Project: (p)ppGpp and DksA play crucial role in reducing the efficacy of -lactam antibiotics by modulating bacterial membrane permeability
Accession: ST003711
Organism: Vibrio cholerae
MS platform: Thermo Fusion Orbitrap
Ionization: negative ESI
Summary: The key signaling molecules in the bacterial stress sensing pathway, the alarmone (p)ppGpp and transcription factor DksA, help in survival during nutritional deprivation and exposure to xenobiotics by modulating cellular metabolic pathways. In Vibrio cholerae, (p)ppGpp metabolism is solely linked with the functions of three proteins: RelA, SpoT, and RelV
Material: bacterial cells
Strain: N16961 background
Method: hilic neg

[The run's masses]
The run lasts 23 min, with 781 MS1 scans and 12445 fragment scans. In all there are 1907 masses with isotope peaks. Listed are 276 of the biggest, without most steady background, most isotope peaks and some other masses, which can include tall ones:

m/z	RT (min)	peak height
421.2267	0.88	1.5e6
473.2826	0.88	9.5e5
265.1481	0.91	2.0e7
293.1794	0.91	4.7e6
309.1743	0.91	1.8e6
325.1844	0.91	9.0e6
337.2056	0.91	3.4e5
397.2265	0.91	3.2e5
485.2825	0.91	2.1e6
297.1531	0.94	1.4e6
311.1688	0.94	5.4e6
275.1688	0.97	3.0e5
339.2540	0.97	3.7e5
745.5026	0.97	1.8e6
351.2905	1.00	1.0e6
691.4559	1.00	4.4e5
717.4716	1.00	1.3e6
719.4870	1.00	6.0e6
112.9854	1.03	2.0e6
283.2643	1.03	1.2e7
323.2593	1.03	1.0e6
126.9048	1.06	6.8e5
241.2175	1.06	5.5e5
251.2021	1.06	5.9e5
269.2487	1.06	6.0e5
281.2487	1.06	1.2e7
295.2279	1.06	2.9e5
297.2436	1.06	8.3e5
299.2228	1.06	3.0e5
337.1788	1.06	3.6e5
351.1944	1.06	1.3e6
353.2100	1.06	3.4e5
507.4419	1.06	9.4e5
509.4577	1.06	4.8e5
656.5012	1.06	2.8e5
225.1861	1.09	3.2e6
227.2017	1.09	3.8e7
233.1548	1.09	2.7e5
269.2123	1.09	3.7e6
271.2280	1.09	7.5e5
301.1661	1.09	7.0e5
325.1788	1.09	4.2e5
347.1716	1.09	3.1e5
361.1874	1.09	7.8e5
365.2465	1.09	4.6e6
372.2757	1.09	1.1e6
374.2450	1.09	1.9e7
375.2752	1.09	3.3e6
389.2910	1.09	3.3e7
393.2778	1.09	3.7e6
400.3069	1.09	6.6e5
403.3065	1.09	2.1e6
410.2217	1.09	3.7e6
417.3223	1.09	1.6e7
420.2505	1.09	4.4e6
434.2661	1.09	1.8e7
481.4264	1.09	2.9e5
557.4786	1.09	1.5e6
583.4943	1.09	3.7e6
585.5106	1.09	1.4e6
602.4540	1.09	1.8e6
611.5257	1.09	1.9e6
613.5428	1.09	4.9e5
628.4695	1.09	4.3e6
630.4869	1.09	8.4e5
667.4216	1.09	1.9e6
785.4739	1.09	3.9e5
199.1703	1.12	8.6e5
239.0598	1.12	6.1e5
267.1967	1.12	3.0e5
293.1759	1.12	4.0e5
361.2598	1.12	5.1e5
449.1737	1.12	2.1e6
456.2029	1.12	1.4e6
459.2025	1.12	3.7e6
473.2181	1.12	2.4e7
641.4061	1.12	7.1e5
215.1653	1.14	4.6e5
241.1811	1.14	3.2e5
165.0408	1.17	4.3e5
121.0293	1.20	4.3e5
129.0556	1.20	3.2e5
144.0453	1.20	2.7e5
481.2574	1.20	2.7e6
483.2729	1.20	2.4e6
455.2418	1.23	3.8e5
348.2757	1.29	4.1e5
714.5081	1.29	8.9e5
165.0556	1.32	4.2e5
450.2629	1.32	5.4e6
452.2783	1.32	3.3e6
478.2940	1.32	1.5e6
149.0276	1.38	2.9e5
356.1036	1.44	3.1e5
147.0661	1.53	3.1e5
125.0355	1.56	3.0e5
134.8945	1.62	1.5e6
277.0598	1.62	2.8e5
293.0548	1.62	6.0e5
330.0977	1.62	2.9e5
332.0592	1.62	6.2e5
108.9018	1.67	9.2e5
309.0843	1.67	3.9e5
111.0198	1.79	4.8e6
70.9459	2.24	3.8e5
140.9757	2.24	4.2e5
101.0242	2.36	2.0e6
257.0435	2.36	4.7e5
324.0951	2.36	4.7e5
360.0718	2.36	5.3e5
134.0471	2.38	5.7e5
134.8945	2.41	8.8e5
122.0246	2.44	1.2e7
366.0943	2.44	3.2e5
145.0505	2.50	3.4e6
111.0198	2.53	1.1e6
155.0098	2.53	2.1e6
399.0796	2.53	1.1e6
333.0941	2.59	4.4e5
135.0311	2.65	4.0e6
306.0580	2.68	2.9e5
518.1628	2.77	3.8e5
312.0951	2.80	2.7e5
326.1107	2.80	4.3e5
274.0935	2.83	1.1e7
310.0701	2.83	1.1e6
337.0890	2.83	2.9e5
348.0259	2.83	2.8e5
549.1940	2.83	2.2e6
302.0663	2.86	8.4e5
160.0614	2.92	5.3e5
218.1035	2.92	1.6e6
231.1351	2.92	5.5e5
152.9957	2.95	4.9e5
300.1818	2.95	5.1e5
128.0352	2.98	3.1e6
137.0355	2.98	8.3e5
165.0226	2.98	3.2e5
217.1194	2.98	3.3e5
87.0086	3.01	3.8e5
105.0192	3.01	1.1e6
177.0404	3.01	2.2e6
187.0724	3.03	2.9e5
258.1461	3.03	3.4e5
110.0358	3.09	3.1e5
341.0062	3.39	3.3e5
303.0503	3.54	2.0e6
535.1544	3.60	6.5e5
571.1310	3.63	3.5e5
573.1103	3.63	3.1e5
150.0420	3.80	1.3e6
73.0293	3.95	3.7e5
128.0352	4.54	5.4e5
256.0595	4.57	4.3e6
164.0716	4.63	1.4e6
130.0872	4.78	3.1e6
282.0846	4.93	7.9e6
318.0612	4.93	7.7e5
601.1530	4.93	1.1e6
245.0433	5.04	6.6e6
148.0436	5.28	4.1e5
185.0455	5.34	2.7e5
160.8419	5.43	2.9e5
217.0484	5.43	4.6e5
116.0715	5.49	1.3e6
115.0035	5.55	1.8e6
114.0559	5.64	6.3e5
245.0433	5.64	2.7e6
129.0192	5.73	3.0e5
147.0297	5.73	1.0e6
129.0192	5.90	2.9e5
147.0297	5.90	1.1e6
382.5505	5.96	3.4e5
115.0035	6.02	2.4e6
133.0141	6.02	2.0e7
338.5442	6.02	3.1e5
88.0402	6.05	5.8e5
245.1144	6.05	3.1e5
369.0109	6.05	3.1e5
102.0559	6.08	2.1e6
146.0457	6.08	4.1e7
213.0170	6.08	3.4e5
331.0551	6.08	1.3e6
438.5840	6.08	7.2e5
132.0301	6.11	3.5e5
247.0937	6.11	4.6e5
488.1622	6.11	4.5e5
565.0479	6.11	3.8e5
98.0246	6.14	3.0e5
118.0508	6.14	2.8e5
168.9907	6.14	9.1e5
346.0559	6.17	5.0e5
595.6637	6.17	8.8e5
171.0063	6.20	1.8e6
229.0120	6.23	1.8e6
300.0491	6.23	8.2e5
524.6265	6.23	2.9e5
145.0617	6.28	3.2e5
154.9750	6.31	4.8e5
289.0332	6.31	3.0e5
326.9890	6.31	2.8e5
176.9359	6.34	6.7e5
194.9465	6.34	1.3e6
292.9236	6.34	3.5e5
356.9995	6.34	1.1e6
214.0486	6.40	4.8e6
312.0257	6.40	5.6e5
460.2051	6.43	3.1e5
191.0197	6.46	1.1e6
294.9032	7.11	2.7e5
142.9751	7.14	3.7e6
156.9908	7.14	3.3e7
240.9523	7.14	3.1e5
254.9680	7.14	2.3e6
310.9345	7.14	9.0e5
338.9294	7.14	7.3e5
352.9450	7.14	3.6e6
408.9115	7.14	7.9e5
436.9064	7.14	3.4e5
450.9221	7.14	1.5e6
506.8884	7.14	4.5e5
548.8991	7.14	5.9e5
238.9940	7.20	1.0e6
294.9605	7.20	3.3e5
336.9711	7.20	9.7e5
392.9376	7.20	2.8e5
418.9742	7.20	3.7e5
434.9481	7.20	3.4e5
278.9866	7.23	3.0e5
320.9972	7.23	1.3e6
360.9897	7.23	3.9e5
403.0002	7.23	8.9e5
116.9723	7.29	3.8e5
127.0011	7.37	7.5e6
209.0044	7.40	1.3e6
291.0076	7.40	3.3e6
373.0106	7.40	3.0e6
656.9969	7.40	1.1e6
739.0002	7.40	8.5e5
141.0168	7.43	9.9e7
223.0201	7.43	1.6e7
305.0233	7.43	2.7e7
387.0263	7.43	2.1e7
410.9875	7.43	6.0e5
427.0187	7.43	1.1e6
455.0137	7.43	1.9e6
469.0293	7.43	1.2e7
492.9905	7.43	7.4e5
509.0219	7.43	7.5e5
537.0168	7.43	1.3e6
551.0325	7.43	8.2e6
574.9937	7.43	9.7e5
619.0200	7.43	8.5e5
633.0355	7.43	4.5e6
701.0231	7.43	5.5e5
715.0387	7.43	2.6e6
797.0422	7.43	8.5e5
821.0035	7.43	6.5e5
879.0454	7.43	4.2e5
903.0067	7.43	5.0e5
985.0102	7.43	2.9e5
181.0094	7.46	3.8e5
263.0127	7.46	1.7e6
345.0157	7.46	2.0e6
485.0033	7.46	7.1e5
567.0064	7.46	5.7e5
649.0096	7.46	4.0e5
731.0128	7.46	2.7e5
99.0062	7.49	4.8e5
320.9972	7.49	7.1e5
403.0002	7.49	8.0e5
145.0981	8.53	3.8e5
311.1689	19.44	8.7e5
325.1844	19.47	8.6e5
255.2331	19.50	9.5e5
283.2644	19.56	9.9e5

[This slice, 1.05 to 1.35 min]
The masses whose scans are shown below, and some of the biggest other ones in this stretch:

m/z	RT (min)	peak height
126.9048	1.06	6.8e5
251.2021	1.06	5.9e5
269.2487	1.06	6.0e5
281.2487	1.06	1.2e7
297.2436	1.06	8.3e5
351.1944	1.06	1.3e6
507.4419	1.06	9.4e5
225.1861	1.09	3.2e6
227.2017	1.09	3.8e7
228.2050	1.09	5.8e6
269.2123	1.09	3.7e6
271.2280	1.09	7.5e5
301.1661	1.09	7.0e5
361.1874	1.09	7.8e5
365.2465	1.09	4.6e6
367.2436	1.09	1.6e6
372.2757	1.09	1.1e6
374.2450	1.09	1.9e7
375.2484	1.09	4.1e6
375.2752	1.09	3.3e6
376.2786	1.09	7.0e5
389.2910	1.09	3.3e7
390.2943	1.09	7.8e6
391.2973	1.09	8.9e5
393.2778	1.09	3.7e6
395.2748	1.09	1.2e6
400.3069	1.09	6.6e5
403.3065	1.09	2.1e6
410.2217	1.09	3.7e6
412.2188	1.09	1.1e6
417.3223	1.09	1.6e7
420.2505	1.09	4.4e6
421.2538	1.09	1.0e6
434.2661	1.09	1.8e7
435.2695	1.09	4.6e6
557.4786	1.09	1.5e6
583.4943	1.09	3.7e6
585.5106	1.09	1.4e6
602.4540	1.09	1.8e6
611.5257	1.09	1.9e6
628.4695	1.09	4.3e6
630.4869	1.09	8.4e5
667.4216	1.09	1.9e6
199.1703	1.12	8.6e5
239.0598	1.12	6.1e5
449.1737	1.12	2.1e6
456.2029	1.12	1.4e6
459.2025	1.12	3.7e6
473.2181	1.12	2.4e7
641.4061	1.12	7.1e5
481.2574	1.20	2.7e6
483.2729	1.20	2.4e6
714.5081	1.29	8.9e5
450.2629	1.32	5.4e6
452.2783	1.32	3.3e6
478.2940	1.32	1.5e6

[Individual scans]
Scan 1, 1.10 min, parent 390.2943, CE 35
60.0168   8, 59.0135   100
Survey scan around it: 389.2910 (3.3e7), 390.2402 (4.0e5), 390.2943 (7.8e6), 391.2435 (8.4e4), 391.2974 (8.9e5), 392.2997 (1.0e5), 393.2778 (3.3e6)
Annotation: The ion is C21H41O6-. What was isolated is the M+1 isotope of that ion. Confidence 0.95.

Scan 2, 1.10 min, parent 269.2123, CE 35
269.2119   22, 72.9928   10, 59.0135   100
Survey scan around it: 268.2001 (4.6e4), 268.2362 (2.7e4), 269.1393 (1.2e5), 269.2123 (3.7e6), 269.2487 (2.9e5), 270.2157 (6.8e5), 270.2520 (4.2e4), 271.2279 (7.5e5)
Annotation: Ion C16H29O3-, likely [M-H]- of C16H30O3; structure open. Confidence 0.83.
Assigned peaks: m/z 59.0135 C2H3O2- | m/z 72.9928 C2HO3- | m/z 269.2119 C16H29O3- precursor

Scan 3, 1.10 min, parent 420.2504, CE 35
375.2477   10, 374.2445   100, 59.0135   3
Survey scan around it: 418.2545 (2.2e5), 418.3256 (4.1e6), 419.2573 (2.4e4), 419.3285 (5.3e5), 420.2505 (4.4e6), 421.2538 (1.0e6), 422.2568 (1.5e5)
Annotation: Tentative composition C22H34N3O5-. Confidence 0.88. Likely class: Benzene and substituted derivatives. Another ion of the same compound would help confirm this.
Assigned peaks: m/z 374.2445 C21H32N3O3-

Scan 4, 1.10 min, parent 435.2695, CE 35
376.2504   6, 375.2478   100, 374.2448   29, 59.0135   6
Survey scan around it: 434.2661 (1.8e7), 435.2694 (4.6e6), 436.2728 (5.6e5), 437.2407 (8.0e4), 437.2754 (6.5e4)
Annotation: Tentative composition C23H36N3O5-. What was isolated is the M+1 isotope of that ion.

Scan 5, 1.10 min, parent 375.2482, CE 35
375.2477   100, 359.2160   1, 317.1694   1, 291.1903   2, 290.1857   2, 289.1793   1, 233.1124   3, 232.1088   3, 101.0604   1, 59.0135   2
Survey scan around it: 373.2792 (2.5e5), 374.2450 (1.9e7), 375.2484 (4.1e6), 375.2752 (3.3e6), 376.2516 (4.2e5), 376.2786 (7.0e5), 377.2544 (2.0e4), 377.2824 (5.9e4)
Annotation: Tentatively CC(C)(C)C(=O)Nc1cc(NC(=O)C(C)(C)C)cc(NC(=O)C(C)(C)C)c1 (C21H33N3O3, [M-H]-). Confidence 0.59. Likely class: Benzene and substituted derivatives. What was isolated is the M+1 isotope of that ion.

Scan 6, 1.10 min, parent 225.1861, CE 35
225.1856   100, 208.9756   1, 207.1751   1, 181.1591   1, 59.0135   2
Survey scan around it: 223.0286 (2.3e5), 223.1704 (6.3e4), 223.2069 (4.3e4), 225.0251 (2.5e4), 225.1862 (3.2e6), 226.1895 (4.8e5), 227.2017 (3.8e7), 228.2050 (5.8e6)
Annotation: Ion C14H25O2-, likely [M-H]- of C14H26O2; structure open. Confidence 0.99. Likely class: Fatty Acyls.
Assigned peaks: m/z 59.0135 C2H3O2- | m/z 181.1591 C12H21O- | m/z 207.1751 C14H23O- | m/z 225.1856 C14H25O2- precursor

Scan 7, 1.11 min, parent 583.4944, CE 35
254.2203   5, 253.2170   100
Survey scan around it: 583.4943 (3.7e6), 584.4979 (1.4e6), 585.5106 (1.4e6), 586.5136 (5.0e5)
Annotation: Ion C35H67O6-, likely [M+HCOO]- of C34H66O4; structure open. Confidence 0.82. Likely class: Fatty Acyls. Another ion of the same compound would help confirm this.
Assigned peaks: m/z 253.2170 C16H29O2-

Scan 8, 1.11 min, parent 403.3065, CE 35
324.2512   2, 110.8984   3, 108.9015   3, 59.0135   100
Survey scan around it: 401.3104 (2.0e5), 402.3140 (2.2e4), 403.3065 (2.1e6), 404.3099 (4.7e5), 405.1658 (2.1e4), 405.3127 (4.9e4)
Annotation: Tentative composition C22H43O6-. This scan alone may not settle the call. Confidence 0.84.
Assigned peaks: m/z 59.0135 C2H3O2-

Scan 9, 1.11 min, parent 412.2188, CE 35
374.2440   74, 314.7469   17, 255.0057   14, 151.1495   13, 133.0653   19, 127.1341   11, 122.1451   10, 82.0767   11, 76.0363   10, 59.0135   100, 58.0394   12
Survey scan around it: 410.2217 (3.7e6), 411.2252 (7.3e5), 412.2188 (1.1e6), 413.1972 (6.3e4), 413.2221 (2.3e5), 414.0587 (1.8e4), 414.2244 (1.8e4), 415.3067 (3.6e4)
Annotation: Tentative composition C21H33ClN3O3-. What was isolated is the M+2 isotope of that ion. Confidence 0.83.

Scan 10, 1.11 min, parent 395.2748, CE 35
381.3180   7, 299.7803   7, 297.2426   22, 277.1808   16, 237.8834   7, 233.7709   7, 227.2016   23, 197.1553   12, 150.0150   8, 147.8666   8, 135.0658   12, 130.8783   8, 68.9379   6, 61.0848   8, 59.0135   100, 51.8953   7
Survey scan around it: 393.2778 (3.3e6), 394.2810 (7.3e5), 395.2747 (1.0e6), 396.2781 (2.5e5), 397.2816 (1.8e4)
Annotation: Unassigned.

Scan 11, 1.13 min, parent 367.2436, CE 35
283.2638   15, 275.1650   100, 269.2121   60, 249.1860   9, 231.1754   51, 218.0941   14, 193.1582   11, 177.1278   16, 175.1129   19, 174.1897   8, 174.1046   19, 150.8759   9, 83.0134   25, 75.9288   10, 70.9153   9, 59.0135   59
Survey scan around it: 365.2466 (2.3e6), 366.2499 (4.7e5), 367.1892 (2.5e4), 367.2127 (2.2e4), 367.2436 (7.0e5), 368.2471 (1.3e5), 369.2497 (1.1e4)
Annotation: No annotation.

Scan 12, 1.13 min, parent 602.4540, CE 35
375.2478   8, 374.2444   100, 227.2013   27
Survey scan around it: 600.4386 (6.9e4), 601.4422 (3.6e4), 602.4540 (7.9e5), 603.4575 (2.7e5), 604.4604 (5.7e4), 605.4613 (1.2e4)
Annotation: Formula candidates: C35H60N3O5- 0.52. If right, neutral C35H61N3O5, [M-H]-. If C35H60N3O5-: assigned product ions: 374.2444 C21H32N3O3-, 227.2013 C14H27O2-.

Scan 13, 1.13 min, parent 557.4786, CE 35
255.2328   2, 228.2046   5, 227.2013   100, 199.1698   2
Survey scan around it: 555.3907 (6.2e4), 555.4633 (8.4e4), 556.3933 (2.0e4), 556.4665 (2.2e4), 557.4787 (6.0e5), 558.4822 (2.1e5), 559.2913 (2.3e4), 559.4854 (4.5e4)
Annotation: Tentative composition C33H65O6-. Another ion of the same compound would help confirm this. Confidence 0.81.
Assigned peaks: m/z 227.2013 C14H27O2-

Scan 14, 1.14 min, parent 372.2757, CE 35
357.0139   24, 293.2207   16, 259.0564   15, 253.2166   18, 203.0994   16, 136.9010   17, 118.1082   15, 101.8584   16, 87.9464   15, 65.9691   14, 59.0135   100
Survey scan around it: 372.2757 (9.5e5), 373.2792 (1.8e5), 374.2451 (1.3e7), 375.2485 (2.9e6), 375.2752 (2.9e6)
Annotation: Tentative composition C20H38NO5-. Confidence 0.76.
Assigned peaks: m/z 59.0135 C2H3O2- | m/z 253.2166 C16H29O2-

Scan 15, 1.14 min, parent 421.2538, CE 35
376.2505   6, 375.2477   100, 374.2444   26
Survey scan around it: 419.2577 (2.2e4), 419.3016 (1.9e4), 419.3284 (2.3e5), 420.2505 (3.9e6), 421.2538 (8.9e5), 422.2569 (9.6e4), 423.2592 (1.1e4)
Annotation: The ion is C22H34N3O5-. What was isolated is the M+1 isotope of that ion.

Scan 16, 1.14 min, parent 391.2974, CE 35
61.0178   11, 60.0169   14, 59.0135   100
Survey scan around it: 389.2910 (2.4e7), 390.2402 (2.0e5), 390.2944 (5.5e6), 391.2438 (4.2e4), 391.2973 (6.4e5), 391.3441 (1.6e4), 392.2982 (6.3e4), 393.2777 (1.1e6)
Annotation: The ion is C21H41O6-. What was isolated is the M+2 isotope of that ion. Confidence 0.94.

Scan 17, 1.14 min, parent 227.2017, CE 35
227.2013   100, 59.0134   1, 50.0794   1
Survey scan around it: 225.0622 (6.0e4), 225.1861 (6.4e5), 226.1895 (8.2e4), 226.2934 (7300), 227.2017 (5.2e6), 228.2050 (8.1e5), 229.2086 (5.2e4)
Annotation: The ion is C14H27O2-. Possibly formed in the source. Confidence 0.94.
Assigned peaks: m/z 59.0134 C2H3O2- | m/z 227.2013 C14H27O2- precursor

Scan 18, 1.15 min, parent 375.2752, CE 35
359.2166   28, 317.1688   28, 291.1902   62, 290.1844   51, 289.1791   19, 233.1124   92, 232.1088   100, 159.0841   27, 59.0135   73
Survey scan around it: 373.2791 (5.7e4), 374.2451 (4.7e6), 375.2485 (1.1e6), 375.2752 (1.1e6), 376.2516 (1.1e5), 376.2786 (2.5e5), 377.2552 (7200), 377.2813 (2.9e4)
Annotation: Tentative composition C20H39O6-. This scan alone may not settle the call.

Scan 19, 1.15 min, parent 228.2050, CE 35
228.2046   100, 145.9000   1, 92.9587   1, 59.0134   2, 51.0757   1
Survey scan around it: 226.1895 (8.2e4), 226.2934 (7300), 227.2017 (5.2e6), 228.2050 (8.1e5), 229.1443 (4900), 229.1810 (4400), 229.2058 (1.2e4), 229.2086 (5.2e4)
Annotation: The ion is C14H27O2-. What was isolated is the M+1 isotope of that ion.

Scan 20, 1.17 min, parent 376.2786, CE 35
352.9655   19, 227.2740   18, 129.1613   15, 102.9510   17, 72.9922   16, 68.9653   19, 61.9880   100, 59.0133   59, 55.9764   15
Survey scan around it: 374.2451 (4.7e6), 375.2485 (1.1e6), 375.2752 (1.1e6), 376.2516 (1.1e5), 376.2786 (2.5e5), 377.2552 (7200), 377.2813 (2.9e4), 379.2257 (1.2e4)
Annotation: Tentative composition C20H39O6-. What was isolated is the M+1 isotope of that ion.

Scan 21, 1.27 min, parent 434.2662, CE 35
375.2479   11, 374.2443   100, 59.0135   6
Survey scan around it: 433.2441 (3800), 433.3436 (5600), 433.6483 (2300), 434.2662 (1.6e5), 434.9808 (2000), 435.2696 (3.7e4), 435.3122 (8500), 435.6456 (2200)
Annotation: Ion C23H36N3O5-, likely [M+CH3COO]- of C21H33N3O3; structure open. Confidence 0.78. Likely class: Benzene and substituted derivatives.
Candidates for C21H33N3O3 [M+CH3COO]-, with the chance of each: 0.31 CC(C)(C)C(=O)Nc1cc(NC(=O)C(C)(C)C)cc(NC(=O)C(C)(C)C)c1 | 0.04 N-[3,5-bis(3-methylbutanoylamino)phenyl]-3-methylbutanamide, CC(C)CC(=O)Nc1cc(NC(=O)CC(C)C)cc(NC(=O)CC(C)C)c1 | 0.65 none of these
Assigned peaks: m/z 59.0135 C2H3O2- | m/z 374.2443 C21H32N3O3-

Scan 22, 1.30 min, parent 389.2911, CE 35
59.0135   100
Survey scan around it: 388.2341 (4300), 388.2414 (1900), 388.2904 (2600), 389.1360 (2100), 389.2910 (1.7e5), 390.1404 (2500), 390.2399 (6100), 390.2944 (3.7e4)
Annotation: The ion is C21H41O6-. Confidence 0.91.
Assigned peaks: m/z 59.0135 C2H3O2-

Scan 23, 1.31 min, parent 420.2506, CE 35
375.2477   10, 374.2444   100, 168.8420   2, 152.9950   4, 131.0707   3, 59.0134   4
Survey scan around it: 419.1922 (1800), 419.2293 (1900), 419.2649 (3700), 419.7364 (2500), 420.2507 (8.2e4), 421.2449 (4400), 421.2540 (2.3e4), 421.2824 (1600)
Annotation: Elutes with scan 21, and the two masses fit one molecule, C21H33N3O3, as [M+CH3COO]- there and [M+HCOO]- here. So this ion is probably C22H34N3O5-.
Assigned peaks: m/z 59.0134 C2H3O2- | m/z 374.2444 C21H32N3O3-

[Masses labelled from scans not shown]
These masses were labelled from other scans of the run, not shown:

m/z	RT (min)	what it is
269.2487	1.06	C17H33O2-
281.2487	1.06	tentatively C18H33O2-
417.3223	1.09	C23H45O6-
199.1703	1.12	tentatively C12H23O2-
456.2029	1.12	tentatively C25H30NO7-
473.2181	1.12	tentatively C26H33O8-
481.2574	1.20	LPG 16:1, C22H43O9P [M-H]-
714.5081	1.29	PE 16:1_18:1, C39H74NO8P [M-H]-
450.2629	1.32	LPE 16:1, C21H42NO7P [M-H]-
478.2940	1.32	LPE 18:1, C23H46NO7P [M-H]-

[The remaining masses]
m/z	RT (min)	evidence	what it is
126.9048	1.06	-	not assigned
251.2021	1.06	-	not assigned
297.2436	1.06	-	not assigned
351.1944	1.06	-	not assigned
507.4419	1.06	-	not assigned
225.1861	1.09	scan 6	probably C14H26O2 [M-H]-
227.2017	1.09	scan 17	probably C14H27O2-
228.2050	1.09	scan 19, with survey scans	probably an isotope peak of 227.2017
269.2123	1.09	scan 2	probably C16H30O3 [M-H]-
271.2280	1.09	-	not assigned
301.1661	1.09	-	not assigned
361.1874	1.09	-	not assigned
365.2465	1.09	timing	probably [M+Cl]- of the molecule that gives 389.2910 (C19H38O4)
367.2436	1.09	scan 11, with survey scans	probably an isotope peak of 365.2465
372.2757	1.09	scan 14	tentatively C20H38NO5-
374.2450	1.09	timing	probably [M-H]- of the molecule that gives 434.2661 (C21H33N3O3)
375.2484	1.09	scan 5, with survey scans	probably an isotope peak of 374.2450
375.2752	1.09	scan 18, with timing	probably [M+HCOO]- of the molecule that gives 389.2910 (C19H38O4)
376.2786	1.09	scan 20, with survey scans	probably an isotope peak of 375.2752
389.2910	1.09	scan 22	C21H41O6-, which with 375.2752 and 365.2465 fits [M+CH3COO]- of C19H38O4
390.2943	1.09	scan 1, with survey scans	probably an isotope peak of 389.2910
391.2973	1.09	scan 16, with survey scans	probably an isotope peak of 389.2910
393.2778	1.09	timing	probably [M+Cl]- of the molecule that gives 417.3223 (C21H42O4)
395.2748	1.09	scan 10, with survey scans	probably an isotope peak of 393.2778
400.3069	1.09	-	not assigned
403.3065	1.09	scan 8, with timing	probably [M+HCOO]- of the molecule that gives 417.3223 (C21H42O4)
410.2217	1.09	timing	probably [M+Cl]- of the molecule that gives 434.2661 (C21H33N3O3)
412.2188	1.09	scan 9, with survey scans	probably an isotope peak of 410.2217
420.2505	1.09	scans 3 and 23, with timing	probably [M+HCOO]- of the molecule that gives 434.2661 (C21H33N3O3)
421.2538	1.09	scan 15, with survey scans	probably an isotope peak of 420.2505
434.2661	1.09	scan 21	probably C21H33N3O3 [M+CH3COO]-
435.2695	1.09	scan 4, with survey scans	probably an isotope peak of 434.2661
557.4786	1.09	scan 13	tentatively C33H65O6-
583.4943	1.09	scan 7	probably C34H66O4 [M+HCOO]-
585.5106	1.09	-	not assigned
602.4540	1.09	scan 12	not assigned
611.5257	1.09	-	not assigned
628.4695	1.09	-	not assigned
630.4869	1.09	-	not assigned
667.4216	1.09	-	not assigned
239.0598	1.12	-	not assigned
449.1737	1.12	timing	probably [M+Cl]- of the molecule that gives 473.2181 (tentatively C24H30O6)
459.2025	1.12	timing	probably [M+HCOO]- of the molecule that gives 473.2181 (tentatively C24H30O6)
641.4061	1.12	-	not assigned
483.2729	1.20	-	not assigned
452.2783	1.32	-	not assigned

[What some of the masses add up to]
- At 1.09 min, 4 masses probably come from one molecule, C21H33N3O3: 434.2661 [M+CH3COO]-, 374.2450 [M-H]-, 420.2505 [M+HCOO]- and 410.2217 [M+Cl]-.
- At 1.09 min, 3 masses probably come from one molecule, C19H38O4: 389.2910 [M+CH3COO]-, 375.2752 [M+HCOO]- and 365.2465 [M+Cl]-.
- At 1.09 min, 3 masses probably come from one molecule, C21H42O4: 417.3223 [M+CH3COO]-, 403.3065 [M+HCOO]- and 393.2778 [M+Cl]-.
- At 1.12 min, 3 masses probably come from one molecule, C24H30O6: 473.2181 [M+CH3COO]-, 459.2025 [M+HCOO]- and 449.1737 [M+Cl]-.